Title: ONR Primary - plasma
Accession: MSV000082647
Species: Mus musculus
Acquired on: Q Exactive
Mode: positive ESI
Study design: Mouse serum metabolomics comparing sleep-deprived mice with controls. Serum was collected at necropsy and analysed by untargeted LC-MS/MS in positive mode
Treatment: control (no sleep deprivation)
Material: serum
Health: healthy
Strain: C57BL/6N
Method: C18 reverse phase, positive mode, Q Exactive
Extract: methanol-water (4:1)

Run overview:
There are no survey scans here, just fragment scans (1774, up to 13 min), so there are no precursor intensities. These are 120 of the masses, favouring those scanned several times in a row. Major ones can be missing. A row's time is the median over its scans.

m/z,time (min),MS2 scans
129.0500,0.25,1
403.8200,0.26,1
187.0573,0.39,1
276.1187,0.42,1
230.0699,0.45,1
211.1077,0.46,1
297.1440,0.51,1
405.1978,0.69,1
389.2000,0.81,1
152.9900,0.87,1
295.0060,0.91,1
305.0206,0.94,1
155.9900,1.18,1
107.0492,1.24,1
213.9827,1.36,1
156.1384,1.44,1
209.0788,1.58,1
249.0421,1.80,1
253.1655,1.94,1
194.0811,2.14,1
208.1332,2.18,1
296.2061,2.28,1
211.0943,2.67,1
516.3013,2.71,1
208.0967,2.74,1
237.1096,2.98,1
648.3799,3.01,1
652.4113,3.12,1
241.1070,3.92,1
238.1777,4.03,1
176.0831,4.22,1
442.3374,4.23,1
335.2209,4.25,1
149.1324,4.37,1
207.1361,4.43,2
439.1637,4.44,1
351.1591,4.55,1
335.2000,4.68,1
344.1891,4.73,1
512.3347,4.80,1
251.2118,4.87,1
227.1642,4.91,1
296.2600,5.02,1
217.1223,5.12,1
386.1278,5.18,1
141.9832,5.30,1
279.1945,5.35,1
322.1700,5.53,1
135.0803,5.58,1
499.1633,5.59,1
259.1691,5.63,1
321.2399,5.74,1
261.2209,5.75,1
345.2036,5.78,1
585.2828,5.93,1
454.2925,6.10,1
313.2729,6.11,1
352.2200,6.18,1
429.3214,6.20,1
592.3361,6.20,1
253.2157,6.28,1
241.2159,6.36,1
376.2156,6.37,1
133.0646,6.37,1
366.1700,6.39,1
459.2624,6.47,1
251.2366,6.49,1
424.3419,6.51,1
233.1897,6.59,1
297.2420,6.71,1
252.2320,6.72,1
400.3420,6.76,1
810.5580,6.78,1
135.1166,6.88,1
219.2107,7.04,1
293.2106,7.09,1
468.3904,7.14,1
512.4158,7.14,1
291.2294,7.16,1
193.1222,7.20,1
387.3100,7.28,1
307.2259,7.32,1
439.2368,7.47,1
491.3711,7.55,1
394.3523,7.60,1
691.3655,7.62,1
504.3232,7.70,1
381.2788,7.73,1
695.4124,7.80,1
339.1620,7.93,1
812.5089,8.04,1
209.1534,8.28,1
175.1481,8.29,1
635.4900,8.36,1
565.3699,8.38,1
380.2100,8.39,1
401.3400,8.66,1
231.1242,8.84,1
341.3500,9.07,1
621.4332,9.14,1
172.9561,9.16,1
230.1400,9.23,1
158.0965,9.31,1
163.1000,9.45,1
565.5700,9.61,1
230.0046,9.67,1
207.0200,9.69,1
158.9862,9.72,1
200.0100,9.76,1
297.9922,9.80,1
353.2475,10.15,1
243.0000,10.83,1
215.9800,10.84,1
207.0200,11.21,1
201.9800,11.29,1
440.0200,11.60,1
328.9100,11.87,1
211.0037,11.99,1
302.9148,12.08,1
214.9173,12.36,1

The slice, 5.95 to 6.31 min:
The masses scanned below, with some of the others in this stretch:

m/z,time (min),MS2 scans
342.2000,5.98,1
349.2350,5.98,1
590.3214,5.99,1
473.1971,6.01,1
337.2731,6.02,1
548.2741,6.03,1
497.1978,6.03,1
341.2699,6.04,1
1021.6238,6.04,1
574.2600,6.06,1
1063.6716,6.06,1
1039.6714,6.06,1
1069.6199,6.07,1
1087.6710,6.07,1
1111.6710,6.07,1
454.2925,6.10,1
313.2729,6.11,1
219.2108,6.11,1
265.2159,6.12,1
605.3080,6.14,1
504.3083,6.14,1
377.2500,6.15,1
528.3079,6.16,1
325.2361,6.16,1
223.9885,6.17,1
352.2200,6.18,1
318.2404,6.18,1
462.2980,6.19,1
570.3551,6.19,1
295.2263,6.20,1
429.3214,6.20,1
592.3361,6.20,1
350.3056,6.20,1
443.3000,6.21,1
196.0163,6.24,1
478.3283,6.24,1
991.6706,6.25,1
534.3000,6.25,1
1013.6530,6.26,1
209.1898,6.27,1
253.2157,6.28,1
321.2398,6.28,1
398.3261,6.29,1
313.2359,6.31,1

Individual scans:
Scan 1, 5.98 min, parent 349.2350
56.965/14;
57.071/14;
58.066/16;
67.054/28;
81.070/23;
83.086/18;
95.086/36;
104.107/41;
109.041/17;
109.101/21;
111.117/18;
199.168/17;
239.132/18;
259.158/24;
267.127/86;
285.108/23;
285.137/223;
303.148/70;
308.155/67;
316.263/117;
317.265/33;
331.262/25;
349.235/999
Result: The ion is C19H34NaO4+. Another ion of the same compound would help confirm this.

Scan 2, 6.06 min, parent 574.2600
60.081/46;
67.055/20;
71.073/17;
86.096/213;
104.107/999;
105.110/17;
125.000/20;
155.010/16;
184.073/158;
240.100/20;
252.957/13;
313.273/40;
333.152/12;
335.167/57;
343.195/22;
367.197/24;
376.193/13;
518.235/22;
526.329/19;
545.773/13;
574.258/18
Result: Small ions: 104.107 C5H14NO+, 86.096 C5H12N+.

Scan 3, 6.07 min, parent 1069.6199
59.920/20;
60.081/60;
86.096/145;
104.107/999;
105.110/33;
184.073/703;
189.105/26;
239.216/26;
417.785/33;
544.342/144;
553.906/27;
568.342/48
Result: Small ions: 104.107 C5H14NO+, 86.096 C5H12N+, 60.081 C3H10N+.

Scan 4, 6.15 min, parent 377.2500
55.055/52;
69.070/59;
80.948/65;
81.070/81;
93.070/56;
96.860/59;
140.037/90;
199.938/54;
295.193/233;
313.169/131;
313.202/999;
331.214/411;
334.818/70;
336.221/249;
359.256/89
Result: Small ions: 93.070 C7H9+, 81.070 C6H9+, 69.070 C5H9+, 55.055 C4H7+.

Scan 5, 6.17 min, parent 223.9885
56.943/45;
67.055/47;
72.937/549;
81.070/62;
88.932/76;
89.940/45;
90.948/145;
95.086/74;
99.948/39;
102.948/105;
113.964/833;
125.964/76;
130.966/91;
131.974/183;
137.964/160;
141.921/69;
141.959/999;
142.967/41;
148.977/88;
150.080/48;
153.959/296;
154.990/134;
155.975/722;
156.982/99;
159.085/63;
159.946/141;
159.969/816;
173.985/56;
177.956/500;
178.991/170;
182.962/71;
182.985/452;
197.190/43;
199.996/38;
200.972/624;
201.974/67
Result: Likely inorganic or metal-containing ion.

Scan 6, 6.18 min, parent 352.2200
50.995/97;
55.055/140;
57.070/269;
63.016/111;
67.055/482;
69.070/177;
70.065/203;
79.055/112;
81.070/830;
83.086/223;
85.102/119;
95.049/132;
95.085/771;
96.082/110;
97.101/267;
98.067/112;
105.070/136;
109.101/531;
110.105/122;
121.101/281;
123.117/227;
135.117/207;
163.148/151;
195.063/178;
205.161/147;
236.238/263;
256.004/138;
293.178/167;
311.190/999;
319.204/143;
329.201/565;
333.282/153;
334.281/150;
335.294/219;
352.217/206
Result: Small ions: 163.148 C12H19+, 135.117 C10H15+, 123.117 C9H15+, 121.101 C9H13+, 109.101 C8H13+, 105.070 C8H9+, 97.101 C7H13+, 95.085 C7H11+, 95.049 C6H7O+, 85.102 C6H13+, 83.086 C6H11+, 81.070 C6H9+, 79.055 C6H7+, 70.065 C4H8N+, 69.070 C5H9+, 67.055 C5H7+, 57.070 C4H9+, 55.055 C4H7+.

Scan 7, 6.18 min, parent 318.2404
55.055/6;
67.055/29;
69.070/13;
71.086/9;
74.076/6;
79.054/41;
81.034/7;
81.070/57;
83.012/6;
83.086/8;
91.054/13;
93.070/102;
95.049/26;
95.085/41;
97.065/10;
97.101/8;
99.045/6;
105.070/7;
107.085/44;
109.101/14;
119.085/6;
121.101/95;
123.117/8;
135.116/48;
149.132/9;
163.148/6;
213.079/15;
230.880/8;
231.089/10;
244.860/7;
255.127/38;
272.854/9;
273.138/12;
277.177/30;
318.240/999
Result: The ion is C18H33NNaO2+. Another ion of the same compound would help confirm this.
Peak assignments:
  55.055 = C4H7+
  67.055 = C5H7+
  69.070 = C5H9+
  71.086 = C5H11+
  79.054 = C6H7+
  81.034 = C5H5O+
  81.070 = C6H9+
  83.012 = C4H3O2+
  83.086 = C6H11+
  91.054 = C7H7+
  93.070 = C7H9+
  95.049 = C6H7O+
  95.085 = C7H11+
  97.065 = C6H9O+
  97.101 = C7H13+
  99.045 = C5H7O2+
  105.070 = C8H9+
  107.085 = C8H11+
  109.101 = C8H13+
  119.085 = C9H11+
  121.101 = C9H13+
  123.117 = C9H15+
  135.116 = C10H15+
  149.132 = C11H17+
  163.148 = C12H19+
  318.240 = C18H33NNaO2+ precursor

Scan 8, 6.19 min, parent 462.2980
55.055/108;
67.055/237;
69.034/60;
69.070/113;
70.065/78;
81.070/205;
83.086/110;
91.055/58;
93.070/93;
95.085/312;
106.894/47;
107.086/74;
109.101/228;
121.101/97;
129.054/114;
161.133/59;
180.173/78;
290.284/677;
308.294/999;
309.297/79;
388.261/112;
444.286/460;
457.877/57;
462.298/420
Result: Probably LPE O-18:3, C23H44NO6P, as [M+H]+.
Peak assignments:
  55.055 = C4H7+
  67.055 = C5H7+
  69.034 = C4H5O+
  69.070 = C5H9+
  70.065 = C4H8N+
  81.070 = C6H9+
  83.086 = C6H11+
  91.055 = C7H7+
  93.070 = C7H9+
  95.085 = C7H11+
  107.086 = C8H11+
  109.101 = C8H13+
  121.101 = C9H13+
  129.054 = C6H9O3+
  290.284 = C20H36N+
  308.294 = C20H38NO+
  388.261 = C20H39NO4P+ loss of C3H6O2
  444.286 = C23H43NO5P+ loss of H2O
  462.298 = C23H45NO6P+ precursor

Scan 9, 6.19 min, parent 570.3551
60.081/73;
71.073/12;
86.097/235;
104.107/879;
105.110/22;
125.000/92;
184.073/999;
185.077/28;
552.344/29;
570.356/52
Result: Level 3: LPC 22:5 | C30H52NO7P | [M+H]+. The chain is known only by its carbons and double bonds.
Peak assignments:
  60.081 = C3H10N+
  86.097 = C5H12N+
  104.107 = C5H14NO+
  125.000 = C2H6O4P+
  184.073 = C5H15NO4P+
  570.356 = C30H53NO7P+ precursor

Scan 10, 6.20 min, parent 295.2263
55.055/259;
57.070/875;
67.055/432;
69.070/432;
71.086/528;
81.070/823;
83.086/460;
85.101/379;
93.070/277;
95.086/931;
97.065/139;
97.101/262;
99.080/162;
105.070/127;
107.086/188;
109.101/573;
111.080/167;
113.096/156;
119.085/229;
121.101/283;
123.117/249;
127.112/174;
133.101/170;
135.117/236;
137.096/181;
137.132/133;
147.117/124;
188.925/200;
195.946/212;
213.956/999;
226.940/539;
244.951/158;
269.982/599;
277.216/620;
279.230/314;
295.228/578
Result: The ion is C18H31O3+. May be an in-source fragment.
Peak assignments:
  55.055 = C4H7+
  57.070 = C4H9+
  67.055 = C5H7+
  69.070 = C5H9+
  71.086 = C5H11+
  81.070 = C6H9+
  83.086 = C6H11+
  85.101 = C6H13+
  93.070 = C7H9+
  95.086 = C7H11+
  97.065 = C6H9O+
  97.101 = C7H13+
  99.080 = C6H11O+
  105.070 = C8H9+
  107.086 = C8H11+
  109.101 = C8H13+
  111.080 = C7H11O+
  113.096 = C7H13O+
  119.085 = C9H11+
  121.101 = C9H13+
  123.117 = C9H15+
  127.112 = C8H15O+
  133.101 = C10H13+
  135.117 = C10H15+
  137.096 = C9H13O+
  137.132 = C10H17+
  147.117 = C11H15+
  277.216 = C18H29O2+ loss of H2O
  295.228 = C18H31O3+ precursor

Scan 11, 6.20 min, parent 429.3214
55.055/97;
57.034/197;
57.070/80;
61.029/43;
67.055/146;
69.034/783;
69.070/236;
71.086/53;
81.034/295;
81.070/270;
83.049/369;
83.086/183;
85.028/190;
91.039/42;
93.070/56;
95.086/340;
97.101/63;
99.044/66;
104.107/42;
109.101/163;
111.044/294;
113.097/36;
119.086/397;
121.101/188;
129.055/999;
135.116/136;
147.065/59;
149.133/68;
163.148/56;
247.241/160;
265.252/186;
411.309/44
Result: Tentatively Sorbitan monooleate, CCCCCCCCC=CCCCCCCCC(=O)OCC(O)C1OCC(O)C1O or a related isomer (C24H44O6, [M+H]+).
Possible structures for C24H44O6 [M+H]+ (probability):
  Sorbitan monooleate, CCCCCCCCC=CCCCCCCCC(=O)OCC(O)C1OCC(O)C1O 38%
  CCCCCCCCC=CCCCCCCCC(=O)OC(CO)C1OCC(O)C1O 5%
  something else 57%
Peak assignments:
  55.055 = C4H7+
  57.034 = C3H5O+
  57.070 = C4H9+
  61.029 = C2H5O2+
  67.055 = C5H7+
  69.034 = C4H5O+
  69.070 = C5H9+
  71.086 = C5H11+
  81.034 = C5H5O+
  81.070 = C6H9+
  83.049 = C5H7O+
  83.086 = C6H11+
  85.028 = C4H5O2+
  91.039 = C3H7O3+
  93.070 = C7H9+
  95.086 = C7H11+
  97.101 = C7H13+
  99.044 = C5H7O2+
  109.101 = C8H13+
  111.044 = C6H7O2+
  119.086 = C9H11+
  121.101 = C9H13+
  129.055 = C6H9O3+
  135.116 = C10H15+
  147.065 = C6H11O4+
  149.133 = C11H17+
  163.148 = C12H19+
  247.241 = C18H31+
  265.252 = C18H33O+
  411.309 = C24H43O5+ loss of H2O

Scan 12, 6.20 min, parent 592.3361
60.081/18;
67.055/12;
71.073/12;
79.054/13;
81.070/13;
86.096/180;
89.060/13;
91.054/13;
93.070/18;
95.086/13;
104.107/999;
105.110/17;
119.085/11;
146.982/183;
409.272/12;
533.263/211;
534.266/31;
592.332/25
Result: Elutes with scan 9, and the two masses fit one molecule, C30H52NO7P, as [M+H]+ there and [M+Na]+ here. Tentatively the lipid LPC 22:5 (C30H52NO7P, [M+Na]+).
Peak assignments:
  86.096 = C5H12N+
  104.107 = C5H14NO+
  146.982 = C2H5NaO4P+
  533.263 = C27H43NaO7P+ loss of C3H9N
  592.332 = C30H52NNaO7P+ precursor

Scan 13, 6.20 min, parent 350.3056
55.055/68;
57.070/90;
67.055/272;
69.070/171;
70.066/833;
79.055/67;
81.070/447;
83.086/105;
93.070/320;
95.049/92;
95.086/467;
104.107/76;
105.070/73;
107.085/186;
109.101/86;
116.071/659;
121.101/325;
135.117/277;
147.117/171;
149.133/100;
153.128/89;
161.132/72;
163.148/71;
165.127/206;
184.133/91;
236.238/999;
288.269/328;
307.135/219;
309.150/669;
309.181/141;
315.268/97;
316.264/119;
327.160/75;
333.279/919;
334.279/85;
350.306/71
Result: C22H40NO2+; most likely C22H39NO2 as [M+H]+. No structure assigned.
Peak assignments:
  55.055 = C4H7+
  57.070 = C4H9+
  67.055 = C5H7+
  69.070 = C5H9+
  70.066 = C4H8N+
  79.055 = C6H7+
  81.070 = C6H9+
  83.086 = C6H11+
  93.070 = C7H9+
  95.049 = C6H7O+
  95.086 = C7H11+
  104.107 = C5H14NO+
  105.070 = C8H9+
  107.085 = C8H11+
  109.101 = C8H13+
  116.071 = C5H10NO2+
  121.101 = C9H13+
  135.117 = C10H15+
  147.117 = C11H15+
  149.133 = C11H17+
  153.128 = C10H17O+
  161.132 = C12H17+
  163.148 = C12H19+
  165.127 = C11H17O+
  184.133 = C10H18NO2+
  236.238 = C16H30N+
  288.269 = C20H34N+ loss of C2H6O2
  315.268 = C22H35O+ loss of H2O + NH3
  316.264 = C21H34NO+
  333.279 = C22H37O2+ loss of NH3
  350.306 = C22H40NO2+ precursor

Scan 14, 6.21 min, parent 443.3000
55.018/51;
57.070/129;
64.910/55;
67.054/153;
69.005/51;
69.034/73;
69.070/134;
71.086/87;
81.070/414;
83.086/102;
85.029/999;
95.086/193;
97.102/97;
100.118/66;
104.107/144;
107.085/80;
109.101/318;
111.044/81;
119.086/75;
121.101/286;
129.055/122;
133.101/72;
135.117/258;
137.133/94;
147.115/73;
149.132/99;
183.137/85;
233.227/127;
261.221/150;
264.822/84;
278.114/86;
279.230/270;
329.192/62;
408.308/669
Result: Tentative composition C24H43O7+.
Peak assignments:
  55.018 = C3H3O+
  57.070 = C4H9+
  67.054 = C5H7+
  69.034 = C4H5O+
  69.070 = C5H9+
  71.086 = C5H11+
  81.070 = C6H9+
  83.086 = C6H11+
  85.029 = C4H5O2+
  95.086 = C7H11+
  97.102 = C7H13+
  107.085 = C8H11+
  109.101 = C8H13+
  111.044 = C6H7O2+
  119.086 = C9H11+
  121.101 = C9H13+
  129.055 = C6H9O3+
  133.101 = C10H13+
  135.117 = C10H15+
  137.133 = C10H17+
  149.132 = C11H17+
  183.137 = C11H19O2+
  233.227 = C17H29+
  261.221 = C18H29O+

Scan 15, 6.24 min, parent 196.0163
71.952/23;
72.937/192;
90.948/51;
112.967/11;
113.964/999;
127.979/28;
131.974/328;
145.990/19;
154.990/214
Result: Likely inorganic or metal-containing ion.

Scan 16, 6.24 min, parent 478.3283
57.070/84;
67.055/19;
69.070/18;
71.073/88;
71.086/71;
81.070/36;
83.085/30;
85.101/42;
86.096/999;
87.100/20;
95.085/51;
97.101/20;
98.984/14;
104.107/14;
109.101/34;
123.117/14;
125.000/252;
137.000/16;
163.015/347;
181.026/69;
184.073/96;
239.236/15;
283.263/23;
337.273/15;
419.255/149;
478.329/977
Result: Probably LPC 16:0, C24H50NO7P, as [M+H-H2O]+.
Peak assignments:
  57.070 = C4H9+
  71.086 = C5H11+
  85.101 = C6H13+
  86.096 = C5H12N+
  95.085 = C7H11+
  125.000 = C2H6O4P+
  163.015 = C5H8O4P+
  181.026 = C5H10O5P+
  184.073 = C5H15NO4P+
  419.255 = C21H40O6P+ loss of C3H9N
  478.329 = C24H49NO6P+ precursor

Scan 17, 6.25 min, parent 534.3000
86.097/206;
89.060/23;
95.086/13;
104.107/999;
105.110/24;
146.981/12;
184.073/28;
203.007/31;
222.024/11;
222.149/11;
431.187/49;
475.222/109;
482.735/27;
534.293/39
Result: Small ions: 104.107 C5H14NO+, 86.097 C5H12N+.

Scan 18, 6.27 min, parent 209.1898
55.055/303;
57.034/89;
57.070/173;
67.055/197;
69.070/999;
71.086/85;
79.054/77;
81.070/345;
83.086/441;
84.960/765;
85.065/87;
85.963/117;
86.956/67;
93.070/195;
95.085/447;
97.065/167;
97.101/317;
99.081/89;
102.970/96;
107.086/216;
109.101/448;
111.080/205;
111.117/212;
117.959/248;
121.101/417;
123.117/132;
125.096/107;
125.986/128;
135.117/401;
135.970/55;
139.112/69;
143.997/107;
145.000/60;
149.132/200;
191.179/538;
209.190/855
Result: C14H25O+; most likely C14H26O2 as [M+H-H2O]+. No structure assigned. Likely class: Fatty Acyls.
Peak assignments:
  55.055 = C4H7+
  57.034 = C3H5O+
  57.070 = C4H9+
  67.055 = C5H7+
  69.070 = C5H9+
  71.086 = C5H11+
  79.054 = C6H7+
  81.070 = C6H9+
  83.086 = C6H11+
  85.065 = C5H9O+
  93.070 = C7H9+
  95.085 = C7H11+
  97.065 = C6H9O+
  97.101 = C7H13+
  99.081 = C6H11O+
  107.086 = C8H11+
  109.101 = C8H13+
  111.080 = C7H11O+ loss of C7H14
  111.117 = C8H15+ loss of C6H10O
  121.101 = C9H13+ loss of C5H12O
  123.117 = C9H15+ loss of C5H10O
  125.096 = C8H13O+ loss of C6H12
  135.117 = C10H15+ loss of C4H10O
  139.112 = C9H15O+ loss of C5H10
  149.132 = C11H17+ loss of C3H8O
  191.179 = C14H23+ loss of H2O
  209.190 = C14H25O+ precursor

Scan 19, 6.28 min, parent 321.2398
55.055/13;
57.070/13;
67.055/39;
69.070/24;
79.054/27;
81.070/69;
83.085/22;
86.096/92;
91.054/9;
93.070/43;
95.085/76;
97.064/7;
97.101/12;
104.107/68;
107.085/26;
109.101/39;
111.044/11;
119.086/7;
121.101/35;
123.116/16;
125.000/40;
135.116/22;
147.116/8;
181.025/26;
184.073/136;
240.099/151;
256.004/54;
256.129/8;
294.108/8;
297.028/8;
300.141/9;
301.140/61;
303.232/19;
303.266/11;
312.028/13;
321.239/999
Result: Small ions: 121.101 C9H13+, 111.044 C6H7O2+, 109.101 C8H13+, 107.085 C8H11+, 104.107 C5H14NO+, 97.101 C7H13+, 95.085 C7H11+, 93.070 C7H9+, 91.054 C7H7+, 86.096 C5H12N+, 83.085 C6H11+, 81.070 C6H9+, 79.054 C6H7+, 69.070 C5H9+, 67.055 C5H7+, 57.070 C4H9+, 55.055 C4H7+.

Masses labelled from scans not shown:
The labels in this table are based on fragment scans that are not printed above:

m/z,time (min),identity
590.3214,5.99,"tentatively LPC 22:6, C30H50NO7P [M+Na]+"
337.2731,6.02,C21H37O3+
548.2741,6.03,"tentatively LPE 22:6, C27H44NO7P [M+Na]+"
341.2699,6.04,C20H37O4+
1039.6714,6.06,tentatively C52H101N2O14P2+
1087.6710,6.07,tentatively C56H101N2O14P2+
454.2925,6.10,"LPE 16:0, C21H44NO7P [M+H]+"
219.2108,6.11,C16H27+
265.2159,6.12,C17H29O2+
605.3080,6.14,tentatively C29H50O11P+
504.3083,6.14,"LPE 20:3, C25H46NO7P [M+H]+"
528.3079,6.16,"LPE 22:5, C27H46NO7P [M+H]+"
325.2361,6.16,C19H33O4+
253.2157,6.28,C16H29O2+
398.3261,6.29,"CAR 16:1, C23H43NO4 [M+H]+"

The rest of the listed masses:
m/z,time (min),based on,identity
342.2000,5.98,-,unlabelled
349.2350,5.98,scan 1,probably C19H34NaO4+
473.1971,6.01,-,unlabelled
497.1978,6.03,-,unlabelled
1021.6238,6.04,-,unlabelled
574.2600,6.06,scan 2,unlabelled
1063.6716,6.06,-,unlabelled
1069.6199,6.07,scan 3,unlabelled
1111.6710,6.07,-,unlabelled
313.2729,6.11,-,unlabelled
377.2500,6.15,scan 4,unlabelled
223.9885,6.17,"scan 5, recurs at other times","probably an inorganic or metal-containing ion (perhaps background, or a peak's tail)"
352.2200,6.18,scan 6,unlabelled
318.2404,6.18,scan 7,probably C18H33NNaO2+
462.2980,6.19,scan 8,"likely LPE O-18:3, C23H44NO6P [M+H]+"
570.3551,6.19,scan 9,"LPC 22:5, C30H52NO7P [M+H]+"
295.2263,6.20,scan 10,C18H31O3+
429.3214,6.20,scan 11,"tentatively Sorbitan monooleate or an isomer, C24H44O6 [M+H]+, usually a lab contaminant"
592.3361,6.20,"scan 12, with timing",probably [M+Na]+ of the molecule that gives 570.3551 (LPC 22:5)
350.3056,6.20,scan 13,probably C22H39NO2 [M+H]+
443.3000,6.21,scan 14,tentatively C24H43O7+
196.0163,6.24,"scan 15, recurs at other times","probably an inorganic or metal-containing ion (perhaps background, or a peak's tail)"
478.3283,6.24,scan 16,"likely LPC 16:0, C24H50NO7P [M+H-H2O]+"
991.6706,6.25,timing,probably [2M+H]+ of the molecule that gives 478.3283 (likely LPC 16:0)
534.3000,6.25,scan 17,unlabelled
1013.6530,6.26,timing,probably [2M+Na]+ of the molecule that gives 478.3283 (likely LPC 16:0)
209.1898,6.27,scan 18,probably C14H26O2 [M+H-H2O]+
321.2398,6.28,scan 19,unlabelled
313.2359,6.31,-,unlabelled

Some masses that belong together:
- At 6.19 min, 2 masses probably come from one molecule, LPC 22:5 (C30H52NO7P): 570.3551 [M+H]+ and 592.3361 [M+Na]+.
- At 6.24 min, 3 masses probably come from one molecule, likely LPC 16:0 (C24H50NO7P): 478.3283 [M+H-H2O]+, 991.6706 [2M+H]+ and 1013.6530 [2M+Na]+.